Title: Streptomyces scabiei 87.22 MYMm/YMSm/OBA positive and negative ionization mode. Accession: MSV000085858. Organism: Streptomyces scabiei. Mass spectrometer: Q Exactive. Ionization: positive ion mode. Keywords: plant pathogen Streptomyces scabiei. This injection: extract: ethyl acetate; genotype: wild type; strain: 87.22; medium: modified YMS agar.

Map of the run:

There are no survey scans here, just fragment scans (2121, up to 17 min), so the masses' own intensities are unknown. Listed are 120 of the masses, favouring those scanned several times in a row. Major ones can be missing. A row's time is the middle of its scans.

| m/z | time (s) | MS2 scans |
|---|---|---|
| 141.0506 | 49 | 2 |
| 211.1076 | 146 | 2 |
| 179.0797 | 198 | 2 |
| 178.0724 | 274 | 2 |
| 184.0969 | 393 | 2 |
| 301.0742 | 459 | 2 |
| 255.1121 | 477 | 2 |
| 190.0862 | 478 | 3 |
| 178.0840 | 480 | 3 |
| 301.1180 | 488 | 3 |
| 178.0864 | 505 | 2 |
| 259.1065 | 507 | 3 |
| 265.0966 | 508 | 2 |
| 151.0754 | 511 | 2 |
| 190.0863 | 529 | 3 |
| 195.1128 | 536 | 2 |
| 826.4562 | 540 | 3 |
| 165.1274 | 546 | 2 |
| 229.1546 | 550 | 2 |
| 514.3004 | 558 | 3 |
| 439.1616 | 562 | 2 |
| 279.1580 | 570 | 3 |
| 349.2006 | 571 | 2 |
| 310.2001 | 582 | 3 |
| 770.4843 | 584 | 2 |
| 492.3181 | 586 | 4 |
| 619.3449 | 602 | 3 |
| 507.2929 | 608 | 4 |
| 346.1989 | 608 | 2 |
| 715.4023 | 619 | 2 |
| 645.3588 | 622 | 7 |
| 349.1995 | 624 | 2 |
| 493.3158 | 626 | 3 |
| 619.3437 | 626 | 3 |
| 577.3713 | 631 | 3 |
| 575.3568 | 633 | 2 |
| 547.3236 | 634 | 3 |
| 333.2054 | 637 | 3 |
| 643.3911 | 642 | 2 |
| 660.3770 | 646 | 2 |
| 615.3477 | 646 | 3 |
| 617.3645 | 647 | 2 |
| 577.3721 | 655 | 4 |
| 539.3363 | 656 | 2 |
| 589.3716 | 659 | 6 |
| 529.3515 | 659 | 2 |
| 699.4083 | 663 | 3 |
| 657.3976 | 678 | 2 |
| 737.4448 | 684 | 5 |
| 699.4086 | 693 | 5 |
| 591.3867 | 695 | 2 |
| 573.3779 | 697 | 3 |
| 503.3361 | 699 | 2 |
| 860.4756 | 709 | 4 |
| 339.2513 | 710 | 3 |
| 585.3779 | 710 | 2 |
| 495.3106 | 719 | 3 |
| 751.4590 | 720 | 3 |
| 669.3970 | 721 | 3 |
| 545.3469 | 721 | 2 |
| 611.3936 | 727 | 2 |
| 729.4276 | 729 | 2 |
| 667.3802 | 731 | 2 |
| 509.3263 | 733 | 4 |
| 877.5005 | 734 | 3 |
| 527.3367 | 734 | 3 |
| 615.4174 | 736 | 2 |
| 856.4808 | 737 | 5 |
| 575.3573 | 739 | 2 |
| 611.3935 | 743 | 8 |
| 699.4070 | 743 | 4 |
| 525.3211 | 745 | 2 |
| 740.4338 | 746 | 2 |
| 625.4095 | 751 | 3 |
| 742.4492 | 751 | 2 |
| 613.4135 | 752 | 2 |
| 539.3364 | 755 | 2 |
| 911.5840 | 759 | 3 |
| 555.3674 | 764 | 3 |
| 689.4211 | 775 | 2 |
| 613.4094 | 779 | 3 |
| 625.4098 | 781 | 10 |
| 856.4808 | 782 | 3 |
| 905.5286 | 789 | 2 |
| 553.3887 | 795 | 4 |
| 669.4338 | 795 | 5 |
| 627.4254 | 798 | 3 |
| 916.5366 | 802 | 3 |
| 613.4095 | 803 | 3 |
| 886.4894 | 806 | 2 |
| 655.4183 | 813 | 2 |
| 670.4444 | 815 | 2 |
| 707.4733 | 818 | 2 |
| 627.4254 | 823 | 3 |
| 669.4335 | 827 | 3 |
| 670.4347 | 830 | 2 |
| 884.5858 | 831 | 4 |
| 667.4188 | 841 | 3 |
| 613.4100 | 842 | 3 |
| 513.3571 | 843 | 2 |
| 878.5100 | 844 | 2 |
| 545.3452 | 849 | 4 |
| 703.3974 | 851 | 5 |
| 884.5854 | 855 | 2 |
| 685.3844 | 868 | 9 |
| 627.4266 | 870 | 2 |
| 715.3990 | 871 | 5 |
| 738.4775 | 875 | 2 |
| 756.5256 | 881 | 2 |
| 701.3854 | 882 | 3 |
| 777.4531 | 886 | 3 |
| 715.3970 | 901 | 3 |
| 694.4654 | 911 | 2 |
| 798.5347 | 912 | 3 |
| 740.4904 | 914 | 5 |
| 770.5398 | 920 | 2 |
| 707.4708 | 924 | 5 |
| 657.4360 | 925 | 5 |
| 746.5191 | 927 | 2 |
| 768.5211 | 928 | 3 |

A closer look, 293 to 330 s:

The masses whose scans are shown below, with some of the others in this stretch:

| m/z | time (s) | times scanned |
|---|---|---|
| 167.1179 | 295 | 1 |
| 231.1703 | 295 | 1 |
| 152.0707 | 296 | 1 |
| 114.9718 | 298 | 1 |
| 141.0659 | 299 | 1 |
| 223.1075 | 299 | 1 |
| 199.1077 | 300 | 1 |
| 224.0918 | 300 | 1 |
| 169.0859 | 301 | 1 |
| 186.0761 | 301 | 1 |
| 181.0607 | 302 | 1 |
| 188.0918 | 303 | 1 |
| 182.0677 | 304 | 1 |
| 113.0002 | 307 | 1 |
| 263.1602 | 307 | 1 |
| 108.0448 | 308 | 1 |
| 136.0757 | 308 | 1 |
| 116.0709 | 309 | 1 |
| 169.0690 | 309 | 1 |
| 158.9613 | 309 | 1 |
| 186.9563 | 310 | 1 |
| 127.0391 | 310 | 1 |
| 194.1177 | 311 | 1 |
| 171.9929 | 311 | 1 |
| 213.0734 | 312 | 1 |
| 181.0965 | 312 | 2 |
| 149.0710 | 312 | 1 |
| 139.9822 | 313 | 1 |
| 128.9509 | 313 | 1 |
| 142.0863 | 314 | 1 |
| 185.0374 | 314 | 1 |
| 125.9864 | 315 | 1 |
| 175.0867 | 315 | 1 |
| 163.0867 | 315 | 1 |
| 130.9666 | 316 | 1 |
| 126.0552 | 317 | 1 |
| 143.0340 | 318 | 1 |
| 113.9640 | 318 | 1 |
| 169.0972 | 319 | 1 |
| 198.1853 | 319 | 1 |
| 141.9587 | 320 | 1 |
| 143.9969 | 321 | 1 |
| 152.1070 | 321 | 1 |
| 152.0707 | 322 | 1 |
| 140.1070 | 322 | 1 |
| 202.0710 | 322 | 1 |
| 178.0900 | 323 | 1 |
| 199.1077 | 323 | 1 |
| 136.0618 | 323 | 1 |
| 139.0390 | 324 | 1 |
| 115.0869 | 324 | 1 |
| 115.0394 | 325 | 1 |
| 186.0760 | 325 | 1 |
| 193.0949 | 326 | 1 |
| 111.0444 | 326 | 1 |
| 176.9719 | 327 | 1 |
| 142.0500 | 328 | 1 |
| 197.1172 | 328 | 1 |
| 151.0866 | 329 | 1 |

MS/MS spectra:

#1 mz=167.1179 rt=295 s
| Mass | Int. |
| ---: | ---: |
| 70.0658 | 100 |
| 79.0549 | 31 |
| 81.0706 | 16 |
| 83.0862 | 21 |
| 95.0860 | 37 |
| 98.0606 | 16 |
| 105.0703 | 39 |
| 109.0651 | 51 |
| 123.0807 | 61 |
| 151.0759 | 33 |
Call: Ion formula C9H15N2O+; adduct and structure open. Estimated probability 0.97.
Peak formulas, by exact mass: m/z 70.0658 C4H8N+ loss of C5H7NO; m/z 79.0549 C6H7+ loss of C3H8N2O; m/z 81.0706 C6H9+ loss of C3H6N2O; m/z 83.0862 C6H11+ loss of C3H4N2O; m/z 95.0860 C7H11+ loss of C2H4N2O; m/z 98.0606 C5H8NO+ loss of C4H7N; m/z 105.0703 C8H9+ loss of CH6N2O; m/z 109.0651 C7H9O+ loss of C2H6N2; m/z 123.0807 C8H11O+ loss of CH4N2

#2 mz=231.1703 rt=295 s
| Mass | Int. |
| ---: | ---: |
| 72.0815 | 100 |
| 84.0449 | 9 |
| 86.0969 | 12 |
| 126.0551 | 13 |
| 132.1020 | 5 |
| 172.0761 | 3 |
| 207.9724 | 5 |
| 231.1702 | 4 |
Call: C11H23N2O3+; most likely C11H22N2O3 as [M+H]+. No structure assigned. Estimated probability 0.99. Likely class: Carboxylic acids and derivatives.
Peak formulas, by exact mass: m/z 72.0815 C4H10N+; m/z 84.0449 C4H6NO+; m/z 86.0969 C5H12N+; m/z 126.0551 C6H8NO2+; m/z 132.1020 C6H14NO2+ loss of C5H9NO; m/z 231.1702 C11H23N2O3+ (precursor)

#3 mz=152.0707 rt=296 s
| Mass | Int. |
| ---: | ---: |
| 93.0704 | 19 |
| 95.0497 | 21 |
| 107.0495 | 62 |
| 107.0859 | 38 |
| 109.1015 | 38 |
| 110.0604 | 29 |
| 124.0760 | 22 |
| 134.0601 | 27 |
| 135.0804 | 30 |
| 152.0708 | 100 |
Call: Ion formula C8H10NO2+; adduct and structure open. Estimated probability 1.00.
Peak formulas, by exact mass: m/z 93.0704 C7H9+ loss of CHNO2; m/z 95.0497 C6H7O+ loss of C2H3NO; m/z 107.0495 C7H7O+ loss of CH3NO; m/z 110.0604 C6H8NO+ loss of C2H2O; m/z 124.0760 C7H10NO+ loss of CO; m/z 134.0601 C8H8NO+ loss of H2O; m/z 152.0708 C8H10NO2+ (precursor)

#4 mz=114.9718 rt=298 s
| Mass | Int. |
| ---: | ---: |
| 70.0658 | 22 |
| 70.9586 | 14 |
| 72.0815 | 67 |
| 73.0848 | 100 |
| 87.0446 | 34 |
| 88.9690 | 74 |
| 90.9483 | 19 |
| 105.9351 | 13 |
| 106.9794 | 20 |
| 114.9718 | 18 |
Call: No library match. No confident formula.

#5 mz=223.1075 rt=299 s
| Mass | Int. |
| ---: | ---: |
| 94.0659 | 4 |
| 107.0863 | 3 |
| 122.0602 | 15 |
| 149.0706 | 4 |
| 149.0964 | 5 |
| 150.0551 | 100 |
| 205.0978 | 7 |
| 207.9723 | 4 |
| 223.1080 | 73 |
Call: C11H15N2O3+; most likely C11H14N2O3 as [M+H]+. No structure assigned. Estimated probability 0.74.
Peak formulas, by exact mass: m/z 122.0602 C7H8NO+; m/z 149.0964 C10H13O+ loss of CH2N2O2; m/z 150.0551 C8H8NO2+ loss of C3H7NO; m/z 205.0978 C11H13N2O2+ loss of H2O; m/z 223.1080 C11H15N2O3+ (precursor)

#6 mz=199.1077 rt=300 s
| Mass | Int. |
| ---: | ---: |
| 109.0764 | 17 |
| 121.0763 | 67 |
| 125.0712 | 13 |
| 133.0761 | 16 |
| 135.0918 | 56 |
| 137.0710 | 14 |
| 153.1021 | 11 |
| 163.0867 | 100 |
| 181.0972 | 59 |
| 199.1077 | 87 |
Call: C9H15N2O3+; most likely C9H14N2O3 as [M+H]+. No structure assigned. Estimated probability 0.99. Likely class: Diazines.
Peak formulas, by exact mass: m/z 109.0764 C6H9N2+ loss of C3H6O3; m/z 121.0763 C7H9N2+ loss of C2H6O3; m/z 125.0712 C6H9N2O+ loss of C3H6O2; m/z 133.0761 C8H9N2+; m/z 135.0918 C8H11N2+ loss of CH2O2 + H2O; m/z 137.0710 C7H9N2O+ loss of C2H6O2; m/z 153.1021 C8H13N2O+ loss of CH2O2; m/z 163.0867 C9H11N2O+ loss of 2 H2O; m/z 181.0972 C9H13N2O2+ loss of H2O; m/z 199.1077 C9H15N2O3+ (precursor)
Ranked candidates for C9H14N2O3 [M+H]+: 0.26 2-Methyl-3-(2',3',4'-trihydroxybutyl)pyrazine, Cc1nccnc1CC(O)C(O)CO; 0.22 4-(6-methylpyrazin-2-yl)butane-1,2,3-triol, Cc1cncc(CC(O)C(O)CO)n1; 0.52 something else

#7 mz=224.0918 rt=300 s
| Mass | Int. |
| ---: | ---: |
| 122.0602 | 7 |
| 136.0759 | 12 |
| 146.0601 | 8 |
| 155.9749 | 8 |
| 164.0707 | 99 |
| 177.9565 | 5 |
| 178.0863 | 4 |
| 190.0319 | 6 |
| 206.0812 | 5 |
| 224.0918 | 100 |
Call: C11H14NO4+; most likely C11H13NO4 as [M+H]+. No structure assigned. Estimated probability 0.73.
Peak formulas, by exact mass: m/z 122.0602 C7H8NO+; m/z 136.0759 C8H10NO+ loss of C3H4O3; m/z 146.0601 C9H8NO+ loss of C2H6O3; m/z 164.0707 C9H10NO2+ loss of C2H4O2; m/z 178.0863 C10H12NO2+ loss of CH2O2; m/z 206.0812 C11H12NO3+ loss of H2O; m/z 224.0918 C11H14NO4+ (precursor)

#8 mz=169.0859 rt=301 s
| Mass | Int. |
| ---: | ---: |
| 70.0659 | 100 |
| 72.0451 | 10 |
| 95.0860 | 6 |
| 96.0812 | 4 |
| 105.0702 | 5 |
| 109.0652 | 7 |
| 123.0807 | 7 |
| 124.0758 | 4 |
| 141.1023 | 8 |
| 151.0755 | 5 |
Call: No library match. No confident formula. Small ions: 151.0755 C9H11O2+, 123.0807 C8H11O+, 109.0652 C7H9O+, 105.0702 C8H9+, 95.0860 C7H11+.

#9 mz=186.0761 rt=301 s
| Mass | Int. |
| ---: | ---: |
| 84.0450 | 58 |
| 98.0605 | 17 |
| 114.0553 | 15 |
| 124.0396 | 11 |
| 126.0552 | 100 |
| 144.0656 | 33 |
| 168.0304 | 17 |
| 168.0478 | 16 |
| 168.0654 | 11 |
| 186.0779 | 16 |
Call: Ion formula C8H12NO4+; adduct and structure open. Estimated probability 1.00.
Peak formulas, by exact mass: m/z 84.0450 C4H6NO+; m/z 98.0605 C5H8NO+ loss of C3H4O3; m/z 114.0553 C5H8NO2+ loss of C3H4O2; m/z 124.0396 C6H6NO2+ loss of C2H6O2; m/z 126.0552 C6H8NO2+ loss of C2H4O2; m/z 144.0656 C6H10NO3+ loss of C2H2O; m/z 168.0654 C8H10NO3+ loss of H2O; m/z 186.0779 C8H12NO4+ (precursor)
Ranked candidates: 0.06 CC(=O)NC1C2OCC(O2)C(O)C1O as [M+H-H2O]+; 0.05 N-acetylglucosamine, CC(=O)NC1C(O)OC(CO)C(O)C1O as [M+H-2H2O]+; 0.03 CC(=O)NC1=CC(O)C(CO)OC1O as [M+H-H2O]+; 0.86 something else

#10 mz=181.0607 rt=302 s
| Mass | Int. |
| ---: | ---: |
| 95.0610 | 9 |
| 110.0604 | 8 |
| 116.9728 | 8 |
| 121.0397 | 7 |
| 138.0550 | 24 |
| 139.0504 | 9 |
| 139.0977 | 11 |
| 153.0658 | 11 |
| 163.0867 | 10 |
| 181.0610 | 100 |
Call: Ion formula C8H9N2O3+; adduct and structure open. Estimated probability 0.99.
Peak formulas, by exact mass: m/z 95.0610 C5H7N2+ loss of C3H2O3; m/z 110.0604 C6H8NO+ loss of C2HNO2; m/z 121.0397 C6H5N2O+ loss of C2H4O2; m/z 138.0550 C7H8NO2+ loss of HNCO; m/z 139.0504 C6H7N2O2+ loss of C2H2O; m/z 153.0658 C7H9N2O2+ loss of CO; m/z 181.0610 C8H9N2O3+ (precursor)

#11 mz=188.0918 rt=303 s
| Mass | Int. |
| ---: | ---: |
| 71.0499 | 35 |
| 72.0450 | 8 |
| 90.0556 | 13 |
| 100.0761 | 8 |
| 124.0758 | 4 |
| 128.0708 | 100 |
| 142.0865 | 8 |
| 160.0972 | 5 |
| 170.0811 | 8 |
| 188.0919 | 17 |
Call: C8H14NO4+; most likely C8H13NO4 as [M+H]+. No structure assigned. Estimated probability 0.75.
Peak formulas, by exact mass: m/z 71.0499 C4H7O+; m/z 72.0450 C3H6NO+; m/z 90.0556 C3H8NO2+ loss of C5H6O2; m/z 100.0761 C5H10NO+ loss of C3H4O3; m/z 128.0708 C6H10NO2+ loss of C2H4O2; m/z 142.0865 C7H12NO2+ loss of CH2O2; m/z 160.0972 C7H14NO3+ loss of CO; m/z 170.0811 C8H12NO3+ loss of H2O; m/z 188.0919 C8H14NO4+ (precursor)

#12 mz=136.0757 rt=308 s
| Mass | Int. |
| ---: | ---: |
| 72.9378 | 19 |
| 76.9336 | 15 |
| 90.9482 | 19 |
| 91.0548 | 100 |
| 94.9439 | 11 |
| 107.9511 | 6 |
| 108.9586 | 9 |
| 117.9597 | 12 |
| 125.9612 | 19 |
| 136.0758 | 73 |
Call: Ion formula C8H10NO+; adduct and structure open. Estimated probability 1.00.
Peak formulas, by exact mass: m/z 91.0548 C7H7+ loss of CH3NO; m/z 136.0758 C8H10NO+ (precursor)

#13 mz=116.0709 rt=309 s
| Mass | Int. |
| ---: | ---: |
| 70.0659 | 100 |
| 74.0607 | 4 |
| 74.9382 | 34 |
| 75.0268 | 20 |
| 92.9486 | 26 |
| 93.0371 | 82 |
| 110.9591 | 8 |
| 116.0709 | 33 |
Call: C5H10NO2+; most likely C5H9NO2 as [M+H]+. No structure assigned. Much of the strong signal is not assigned to this ion.

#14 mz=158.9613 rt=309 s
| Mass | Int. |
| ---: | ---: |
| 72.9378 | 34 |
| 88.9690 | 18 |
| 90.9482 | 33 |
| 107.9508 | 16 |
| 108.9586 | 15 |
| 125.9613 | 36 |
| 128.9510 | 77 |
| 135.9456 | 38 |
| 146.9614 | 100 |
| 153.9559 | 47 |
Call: Reads as salt cluster ion. Estimated probability 0.80.

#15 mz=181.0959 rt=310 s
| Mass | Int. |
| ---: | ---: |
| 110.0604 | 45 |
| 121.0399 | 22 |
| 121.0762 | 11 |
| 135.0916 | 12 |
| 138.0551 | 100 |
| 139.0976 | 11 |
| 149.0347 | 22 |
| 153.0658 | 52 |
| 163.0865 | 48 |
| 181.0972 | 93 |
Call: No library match. No confident formula. Precursor loses H2O to 163.0865, C2H4 to 153.0658, CH2O2 to 135.0916. Small ions: 163.0865 C9H11N2O+, 153.0658 C7H9N2O2+, 139.0976 C6H11N4+, 138.0551 C7H8NO2+, 135.0916 C8H11N2+, 121.0762 C7H9N2+, 110.0604 C6H8NO+.

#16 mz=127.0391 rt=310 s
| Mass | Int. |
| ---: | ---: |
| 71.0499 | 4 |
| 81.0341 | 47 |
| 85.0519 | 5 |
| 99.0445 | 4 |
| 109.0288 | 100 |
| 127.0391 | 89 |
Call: Ion formula C6H7O3+; adduct and structure open. Estimated probability 1.00.
Peak formulas, by exact mass: m/z 81.0341 C5H5O+ loss of CH2O2; m/z 99.0445 C5H7O2+ loss of CO; m/z 109.0288 C6H5O2+ loss of H2O; m/z 127.0391 C6H7O3+ (precursor)

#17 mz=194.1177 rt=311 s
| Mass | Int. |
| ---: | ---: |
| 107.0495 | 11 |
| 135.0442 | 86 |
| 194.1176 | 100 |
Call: Ion formula C11H16NO2+; adduct and structure open. Estimated probability 1.00.
Peak formulas, by exact mass: m/z 107.0495 C7H7O+ loss of C4H9NO; m/z 135.0442 C8H7O2+ loss of C3H9N; m/z 194.1176 C11H16NO2+ (precursor)

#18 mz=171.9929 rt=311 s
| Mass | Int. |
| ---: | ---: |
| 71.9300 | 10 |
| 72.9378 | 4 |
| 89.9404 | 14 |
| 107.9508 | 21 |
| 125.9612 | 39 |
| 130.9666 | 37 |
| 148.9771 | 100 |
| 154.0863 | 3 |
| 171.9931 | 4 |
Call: Reads as inorganic or metal-containing ion. Estimated probability 0.80.

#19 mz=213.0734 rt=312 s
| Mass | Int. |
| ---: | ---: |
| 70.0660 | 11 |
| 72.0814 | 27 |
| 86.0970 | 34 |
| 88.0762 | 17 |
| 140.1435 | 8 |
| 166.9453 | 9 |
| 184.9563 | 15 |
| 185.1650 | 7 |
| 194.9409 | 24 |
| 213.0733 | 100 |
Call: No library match. No confident formula.

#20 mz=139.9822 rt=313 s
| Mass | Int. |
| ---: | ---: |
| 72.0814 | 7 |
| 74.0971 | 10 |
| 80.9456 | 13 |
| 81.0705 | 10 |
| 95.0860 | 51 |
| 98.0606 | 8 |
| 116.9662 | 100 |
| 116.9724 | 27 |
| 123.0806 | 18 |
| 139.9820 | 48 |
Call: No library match. No confident formula.

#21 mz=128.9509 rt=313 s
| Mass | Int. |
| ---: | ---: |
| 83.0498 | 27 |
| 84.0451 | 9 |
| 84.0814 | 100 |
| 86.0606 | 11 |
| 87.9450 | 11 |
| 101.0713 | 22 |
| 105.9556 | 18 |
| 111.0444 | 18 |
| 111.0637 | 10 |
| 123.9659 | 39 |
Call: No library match. No confident formula.

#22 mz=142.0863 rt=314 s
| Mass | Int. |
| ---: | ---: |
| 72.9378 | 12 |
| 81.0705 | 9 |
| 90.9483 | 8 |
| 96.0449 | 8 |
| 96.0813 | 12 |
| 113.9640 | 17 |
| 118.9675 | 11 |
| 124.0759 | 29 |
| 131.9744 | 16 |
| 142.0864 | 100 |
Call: Ion formula C7H12NO2+; adduct and structure open. Estimated probability 0.99.
Peak formulas, by exact mass: m/z 81.0705 C6H9+ loss of CH3NO2; m/z 96.0449 C5H6NO+ loss of C2H6O; m/z 96.0813 C6H10N+ loss of CH2O2; m/z 124.0759 C7H10NO+ loss of H2O; m/z 142.0864 C7H12NO2+ (precursor)

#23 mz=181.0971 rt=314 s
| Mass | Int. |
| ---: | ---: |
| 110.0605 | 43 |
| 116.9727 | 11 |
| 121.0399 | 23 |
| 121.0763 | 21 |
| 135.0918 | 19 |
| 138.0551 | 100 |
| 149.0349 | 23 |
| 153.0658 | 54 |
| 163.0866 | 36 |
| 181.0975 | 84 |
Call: Ion formula C9H13N2O2+; adduct and structure open. Estimated probability 0.99.
Peak formulas, by exact mass: m/z 110.0605 C6H8NO+ loss of C3H5NO; m/z 121.0399 C6H5N2O+ loss of C3H8O; m/z 121.0763 C7H9N2+ loss of C2H4O2; m/z 135.0918 C8H11N2+ loss of CH2O2; m/z 138.0551 C7H8NO2+ loss of C2H5N; m/z 153.0658 C7H9N2O2+ loss of C2H4; m/z 163.0866 C9H11N2O+ loss of H2O; m/z 181.0975 C9H13N2O2+ (precursor)

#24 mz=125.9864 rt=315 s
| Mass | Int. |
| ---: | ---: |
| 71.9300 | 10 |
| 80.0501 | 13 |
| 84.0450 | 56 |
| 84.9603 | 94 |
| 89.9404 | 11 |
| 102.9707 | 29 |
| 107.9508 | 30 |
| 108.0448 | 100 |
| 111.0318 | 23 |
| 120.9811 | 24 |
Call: Reads as calcium adduct ion (CaC3H4NO2+). Estimated probability 0.65.

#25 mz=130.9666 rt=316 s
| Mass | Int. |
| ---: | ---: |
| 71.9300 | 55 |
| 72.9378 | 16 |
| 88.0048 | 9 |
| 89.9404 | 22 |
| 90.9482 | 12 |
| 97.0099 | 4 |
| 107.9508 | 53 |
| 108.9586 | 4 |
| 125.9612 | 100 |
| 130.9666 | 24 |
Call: Reads as inorganic or metal-containing ion. Estimated probability 0.80.

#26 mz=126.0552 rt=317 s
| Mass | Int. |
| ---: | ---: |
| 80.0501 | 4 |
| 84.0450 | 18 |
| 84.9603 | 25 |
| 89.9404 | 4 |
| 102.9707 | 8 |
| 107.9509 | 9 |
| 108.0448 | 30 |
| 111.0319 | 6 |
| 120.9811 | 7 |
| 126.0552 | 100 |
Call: C6H8NO2+; most likely C6H7NO2 as [M+H]+. No structure assigned. Estimated probability 0.91.
Peak formulas, by exact mass: m/z 80.0501 C5H6N+ loss of CH2O2; m/z 84.0450 C4H6NO+ loss of C2H2O; m/z 108.0448 C6H6NO+ loss of H2O; m/z 111.0319 C5H5NO2+•; m/z 126.0552 C6H8NO2+ (precursor)
Ranked candidates for C6H7NO2 [M+H]+: 0.04 1-(3-hydroxy-1H-pyrrol-2-yl)ethanone, CC(=O)c1[nH]ccc1O; 0.04 CC(=O)c1cc[nH]c1O (in silico); 0.04 1-(5-hydroxy-1H-pyrrol-2-yl)ethanone, CC(=O)c1ccc(O)[nH]1; 0.88 something else

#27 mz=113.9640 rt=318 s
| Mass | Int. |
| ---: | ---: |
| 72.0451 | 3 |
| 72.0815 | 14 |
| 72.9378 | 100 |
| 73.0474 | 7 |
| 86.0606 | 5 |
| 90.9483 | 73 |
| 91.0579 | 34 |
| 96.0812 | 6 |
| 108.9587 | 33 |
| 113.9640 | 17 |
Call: Reads as iron adduct ion (FeC2H4NO+). Estimated probability 0.97.

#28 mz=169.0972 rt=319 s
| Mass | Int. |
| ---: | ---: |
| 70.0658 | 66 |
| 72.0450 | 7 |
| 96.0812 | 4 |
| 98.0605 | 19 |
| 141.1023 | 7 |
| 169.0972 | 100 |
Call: Likely Cyclo(-Ala-Pro), CC1N=C(O)C2CCCN2C1=O (C8H12N2O2, [M+H]+). Estimated probability 0.71. Likely class: Carboxylic acids and derivatives.
Peak formulas, by exact mass: m/z 70.0658 C4H8N+ pyrrolinium (proline/pyrrolidine immonium); m/z 72.0450 C3H6NO+ loss of C5H7NO; m/z 96.0812 C6H10N+ loss of C2H3NO2; m/z 98.0605 C5H8NO+ loss of C3H5NO; m/z 141.1023 C7H13N2O+ loss of CO; m/z 169.0972 C8H13N2O2+ (precursor)
Ranked candidates for C8H12N2O2 [M+H]+: 0.71 Cyclo(-Ala-Pro), CC1N=C(O)C2CCCN2C1=O; 0.29 something else

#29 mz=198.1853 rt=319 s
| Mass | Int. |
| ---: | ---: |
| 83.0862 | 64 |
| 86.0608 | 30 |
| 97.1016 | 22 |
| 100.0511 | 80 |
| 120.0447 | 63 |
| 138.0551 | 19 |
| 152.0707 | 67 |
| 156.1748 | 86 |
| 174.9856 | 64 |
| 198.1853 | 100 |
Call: C12H24NO+; most likely C12H23NO as [M+H]+. No structure assigned.

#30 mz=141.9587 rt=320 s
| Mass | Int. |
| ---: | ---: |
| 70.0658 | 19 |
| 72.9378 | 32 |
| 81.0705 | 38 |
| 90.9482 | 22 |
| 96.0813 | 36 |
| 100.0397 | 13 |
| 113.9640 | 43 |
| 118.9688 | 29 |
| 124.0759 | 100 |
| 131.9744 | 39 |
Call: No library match. No confident formula. Precursor loses CO to 113.9640.

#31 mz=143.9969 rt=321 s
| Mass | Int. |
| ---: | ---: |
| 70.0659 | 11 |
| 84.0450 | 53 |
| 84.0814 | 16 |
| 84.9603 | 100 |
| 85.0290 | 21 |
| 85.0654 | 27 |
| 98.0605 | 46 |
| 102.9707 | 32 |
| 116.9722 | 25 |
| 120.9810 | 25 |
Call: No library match. No confident formula.

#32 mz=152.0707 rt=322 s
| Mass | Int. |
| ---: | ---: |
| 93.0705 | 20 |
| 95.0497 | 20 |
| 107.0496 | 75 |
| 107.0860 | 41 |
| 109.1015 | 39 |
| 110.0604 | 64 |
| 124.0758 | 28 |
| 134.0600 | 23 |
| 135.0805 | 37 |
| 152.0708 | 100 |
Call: Ion formula C8H10NO2+; adduct and structure open. Estimated probability 1.00.
Peak formulas, by exact mass: m/z 93.0705 C7H9+ loss of CHNO2; m/z 95.0497 C6H7O+ loss of C2H3NO; m/z 107.0496 C7H7O+ loss of CH3NO; m/z 110.0604 C6H8NO+ loss of C2H2O; m/z 124.0758 C7H10NO+ loss of CO; m/z 134.0600 C8H8NO+ loss of H2O; m/z 152.0708 C8H10NO2+ (precursor)

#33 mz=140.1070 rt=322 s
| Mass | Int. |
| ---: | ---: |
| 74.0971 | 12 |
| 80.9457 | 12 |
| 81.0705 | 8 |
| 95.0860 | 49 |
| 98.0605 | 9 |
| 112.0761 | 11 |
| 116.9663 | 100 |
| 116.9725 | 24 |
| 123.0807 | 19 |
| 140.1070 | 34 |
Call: Ion formula C8H14NO+; adduct and structure open.

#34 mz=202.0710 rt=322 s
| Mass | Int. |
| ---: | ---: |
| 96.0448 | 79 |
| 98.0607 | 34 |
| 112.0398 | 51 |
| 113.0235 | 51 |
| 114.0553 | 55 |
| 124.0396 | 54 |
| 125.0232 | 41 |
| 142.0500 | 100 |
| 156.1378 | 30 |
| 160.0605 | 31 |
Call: Ion formula C8H12NO5+; adduct and structure open. Estimated probability 1.00.
Peak formulas, by exact mass: m/z 96.0448 C5H6NO+; m/z 98.0607 C5H8NO+; m/z 112.0398 C5H6NO2+ loss of C3H6O3; m/z 113.0235 C5H5O3+ loss of C3H7NO2; m/z 114.0553 C5H8NO2+ loss of C3H4O3; m/z 124.0396 C6H6NO2+ loss of C2H6O3; m/z 125.0232 C6H5O3+ loss of C2H7NO2; m/z 142.0500 C6H8NO3+ loss of C2H4O2; m/z 160.0605 C6H10NO4+ loss of C2H2O
Ranked candidates: 0.22 CC(=O)NC1C(=O)OC(CO)C(O)C1O as [M+H-H2O]+; 0.12 CC(=O)NC1=CC(O)C(CO)OC1=O as [M+H]+; 0.05 CC(=O)NC1C2OCC(O2)C2OC12O as [M+H]+; 0.61 something else

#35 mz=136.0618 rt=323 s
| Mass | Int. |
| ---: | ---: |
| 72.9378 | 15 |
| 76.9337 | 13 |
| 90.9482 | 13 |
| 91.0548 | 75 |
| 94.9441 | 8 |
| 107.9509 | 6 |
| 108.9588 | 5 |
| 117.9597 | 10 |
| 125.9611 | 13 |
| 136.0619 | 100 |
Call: Ion formula probably C5H6N5+.

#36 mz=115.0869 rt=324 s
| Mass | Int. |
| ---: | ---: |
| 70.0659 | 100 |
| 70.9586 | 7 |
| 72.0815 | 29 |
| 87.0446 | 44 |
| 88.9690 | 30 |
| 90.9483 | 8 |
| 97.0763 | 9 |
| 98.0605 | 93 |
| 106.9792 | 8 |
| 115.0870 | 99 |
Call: C5H11N2O+; most likely C5H10N2O as [M+H]+. No structure assigned. Estimated probability 0.86.
Peak formulas, by exact mass: m/z 70.0659 C4H8N+ loss of CH3NO; m/z 72.0815 C4H10N+ loss of HNCO; m/z 97.0763 C5H9N2+ loss of H2O; m/z 98.0605 C5H8NO+ loss of NH3; m/z 115.0870 C5H11N2O+ (precursor)
Ranked candidates for C5H10N2O [M+H]+: 0.16 1,3-diazepan-2-one, O=C1NCCCCN1; 0.08 pyrrolidine-1-carboxamide, NC(=O)N1CCCC1; 0.76 something else

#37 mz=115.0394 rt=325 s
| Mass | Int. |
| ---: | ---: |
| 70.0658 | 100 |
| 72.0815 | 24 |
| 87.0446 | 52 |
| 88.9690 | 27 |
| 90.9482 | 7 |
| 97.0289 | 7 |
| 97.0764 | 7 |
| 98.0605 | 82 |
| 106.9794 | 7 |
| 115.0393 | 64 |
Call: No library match. No confident formula. Precursor loses CO to 87.0446. Small ions: 97.0289 C5H5O2+, 87.0446 C4H7O2+.

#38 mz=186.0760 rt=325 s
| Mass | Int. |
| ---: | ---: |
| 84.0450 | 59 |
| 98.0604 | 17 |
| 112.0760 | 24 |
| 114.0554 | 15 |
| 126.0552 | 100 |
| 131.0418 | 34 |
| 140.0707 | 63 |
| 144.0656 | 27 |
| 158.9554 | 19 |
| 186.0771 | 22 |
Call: Ion formula C8H12NO4+; adduct and structure open. Estimated probability 0.99.
Peak formulas, by exact mass: m/z 84.0450 C4H6NO+; m/z 98.0604 C5H8NO+ loss of C3H4O3; m/z 112.0760 C6H10NO+ loss of C2H2O3; m/z 114.0554 C5H8NO2+ loss of C3H4O2; m/z 126.0552 C6H8NO2+ loss of C2H4O2; m/z 140.0707 C7H10NO2+ loss of CH2O2; m/z 144.0656 C6H10NO3+ loss of C2H2O; m/z 186.0771 C8H12NO4+ (precursor)

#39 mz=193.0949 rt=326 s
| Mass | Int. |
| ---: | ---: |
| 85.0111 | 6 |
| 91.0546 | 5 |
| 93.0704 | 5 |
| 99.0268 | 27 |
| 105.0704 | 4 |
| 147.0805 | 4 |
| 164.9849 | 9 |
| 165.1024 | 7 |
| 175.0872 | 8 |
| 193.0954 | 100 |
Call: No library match. No confident formula. Small ions: 93.0704 C7H9+.

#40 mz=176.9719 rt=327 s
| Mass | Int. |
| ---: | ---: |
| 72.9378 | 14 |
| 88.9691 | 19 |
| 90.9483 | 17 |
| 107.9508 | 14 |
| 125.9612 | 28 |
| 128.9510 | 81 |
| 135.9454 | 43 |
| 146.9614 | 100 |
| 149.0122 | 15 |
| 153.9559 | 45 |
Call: Reads as inorganic or metal-containing ion. Estimated probability 0.80.

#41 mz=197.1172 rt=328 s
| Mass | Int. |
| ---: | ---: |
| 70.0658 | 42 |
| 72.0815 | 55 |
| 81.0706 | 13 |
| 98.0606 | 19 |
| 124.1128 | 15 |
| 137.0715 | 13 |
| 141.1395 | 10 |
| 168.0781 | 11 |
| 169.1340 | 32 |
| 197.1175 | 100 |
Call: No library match. No confident formula. Small ions: 137.0715 C7H9N2O+, 124.1128 C8H14N+.

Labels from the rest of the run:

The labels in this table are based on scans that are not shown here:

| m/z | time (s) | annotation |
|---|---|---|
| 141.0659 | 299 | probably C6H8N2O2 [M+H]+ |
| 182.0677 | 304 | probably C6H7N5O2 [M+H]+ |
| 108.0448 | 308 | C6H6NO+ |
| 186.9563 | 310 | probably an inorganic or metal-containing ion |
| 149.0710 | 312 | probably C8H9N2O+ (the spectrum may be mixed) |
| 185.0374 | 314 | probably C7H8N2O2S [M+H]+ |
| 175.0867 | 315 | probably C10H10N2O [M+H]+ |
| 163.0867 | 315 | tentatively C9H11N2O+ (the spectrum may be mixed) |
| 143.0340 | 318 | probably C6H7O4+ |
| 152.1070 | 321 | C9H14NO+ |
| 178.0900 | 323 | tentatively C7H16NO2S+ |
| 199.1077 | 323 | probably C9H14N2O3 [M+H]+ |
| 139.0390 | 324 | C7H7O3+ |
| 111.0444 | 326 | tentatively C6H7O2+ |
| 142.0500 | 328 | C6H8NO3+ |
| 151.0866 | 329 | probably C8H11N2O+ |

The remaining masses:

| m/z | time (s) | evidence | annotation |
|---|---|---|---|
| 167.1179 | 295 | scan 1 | C9H15N2O+ |
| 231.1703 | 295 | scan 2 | probably C11H22N2O3 [M+H]+ |
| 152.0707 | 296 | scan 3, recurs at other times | C8H10NO2+ (perhaps background, or a peak's tail) |
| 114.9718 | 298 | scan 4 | no label |
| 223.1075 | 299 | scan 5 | probably C11H14N2O3 [M+H]+ |
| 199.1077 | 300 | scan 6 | probably C9H14N2O3 [M+H]+ |
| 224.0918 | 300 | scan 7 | probably C11H13NO4 [M+H]+ |
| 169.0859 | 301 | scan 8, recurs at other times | no label (perhaps background, or a peak's tail) |
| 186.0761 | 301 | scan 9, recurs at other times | C8H12NO4+ (perhaps background, or a peak's tail) |
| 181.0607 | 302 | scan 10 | C8H9N2O3+ |
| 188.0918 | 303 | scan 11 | probably C8H13NO4 [M+H]+ |
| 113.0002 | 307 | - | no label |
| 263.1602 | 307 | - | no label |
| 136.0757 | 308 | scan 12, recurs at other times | C8H10NO+ (perhaps background, or a peak's tail) |
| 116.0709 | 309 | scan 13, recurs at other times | probably C5H9NO2 [M+H]+ (the spectrum may be mixed) (perhaps background, or a peak's tail) |
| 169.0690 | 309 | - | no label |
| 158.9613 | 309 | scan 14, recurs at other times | probably a salt cluster ion (perhaps background, or a peak's tail) |
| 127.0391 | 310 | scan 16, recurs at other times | C6H7O3+ (perhaps background, or a peak's tail) |
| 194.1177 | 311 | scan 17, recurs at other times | C11H16NO2+ (perhaps background, or a peak's tail) |
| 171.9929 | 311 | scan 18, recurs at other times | probably an inorganic or metal-containing ion (perhaps background, or a peak's tail) |
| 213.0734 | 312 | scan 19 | no label |
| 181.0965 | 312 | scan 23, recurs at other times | C9H13N2O2+ (perhaps background, or a peak's tail) |
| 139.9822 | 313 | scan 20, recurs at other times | no label (perhaps background, or a peak's tail) |
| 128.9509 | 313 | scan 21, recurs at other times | no label (perhaps background, or a peak's tail) |
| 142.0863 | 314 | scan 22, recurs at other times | C7H12NO2+ (perhaps background, or a peak's tail) |
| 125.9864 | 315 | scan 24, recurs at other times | probably a calcium adduct ion (perhaps background, or a peak's tail) |
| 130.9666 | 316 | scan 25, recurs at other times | probably an inorganic or metal-containing ion (perhaps background, or a peak's tail) |
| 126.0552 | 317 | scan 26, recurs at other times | probably C6H7NO2 [M+H]+ (perhaps background, or a peak's tail) |
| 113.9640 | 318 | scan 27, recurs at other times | probably an iron adduct ion (perhaps background, or a peak's tail) |
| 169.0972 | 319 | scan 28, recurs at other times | likely Cyclo(-Ala-Pro), C8H12N2O2 [M+H]+ (perhaps background, or a peak's tail) |
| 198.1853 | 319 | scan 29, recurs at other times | probably C12H23NO [M+H]+ (perhaps background, or a peak's tail) |
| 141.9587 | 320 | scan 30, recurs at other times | no label (perhaps background, or a peak's tail) |
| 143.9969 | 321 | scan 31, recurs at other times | no label (perhaps background, or a peak's tail) |
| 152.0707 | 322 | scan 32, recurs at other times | C8H10NO2+ (perhaps background, or a peak's tail) |
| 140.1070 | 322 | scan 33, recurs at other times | probably C8H14NO+ (perhaps background, or a peak's tail) |
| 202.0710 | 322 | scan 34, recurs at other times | C8H12NO5+ (perhaps background, or a peak's tail) |
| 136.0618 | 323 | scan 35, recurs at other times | tentatively C5H6N5+ (perhaps background, or a peak's tail) |
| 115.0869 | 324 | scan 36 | probably C5H10N2O [M+H]+ |
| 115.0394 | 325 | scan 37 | no label |
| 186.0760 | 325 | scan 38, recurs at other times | C8H12NO4+ (perhaps background, or a peak's tail) |
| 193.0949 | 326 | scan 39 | no label |
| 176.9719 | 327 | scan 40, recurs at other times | probably an inorganic or metal-containing ion (perhaps background, or a peak's tail) |
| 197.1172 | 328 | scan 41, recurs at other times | no label (perhaps background, or a peak's tail) |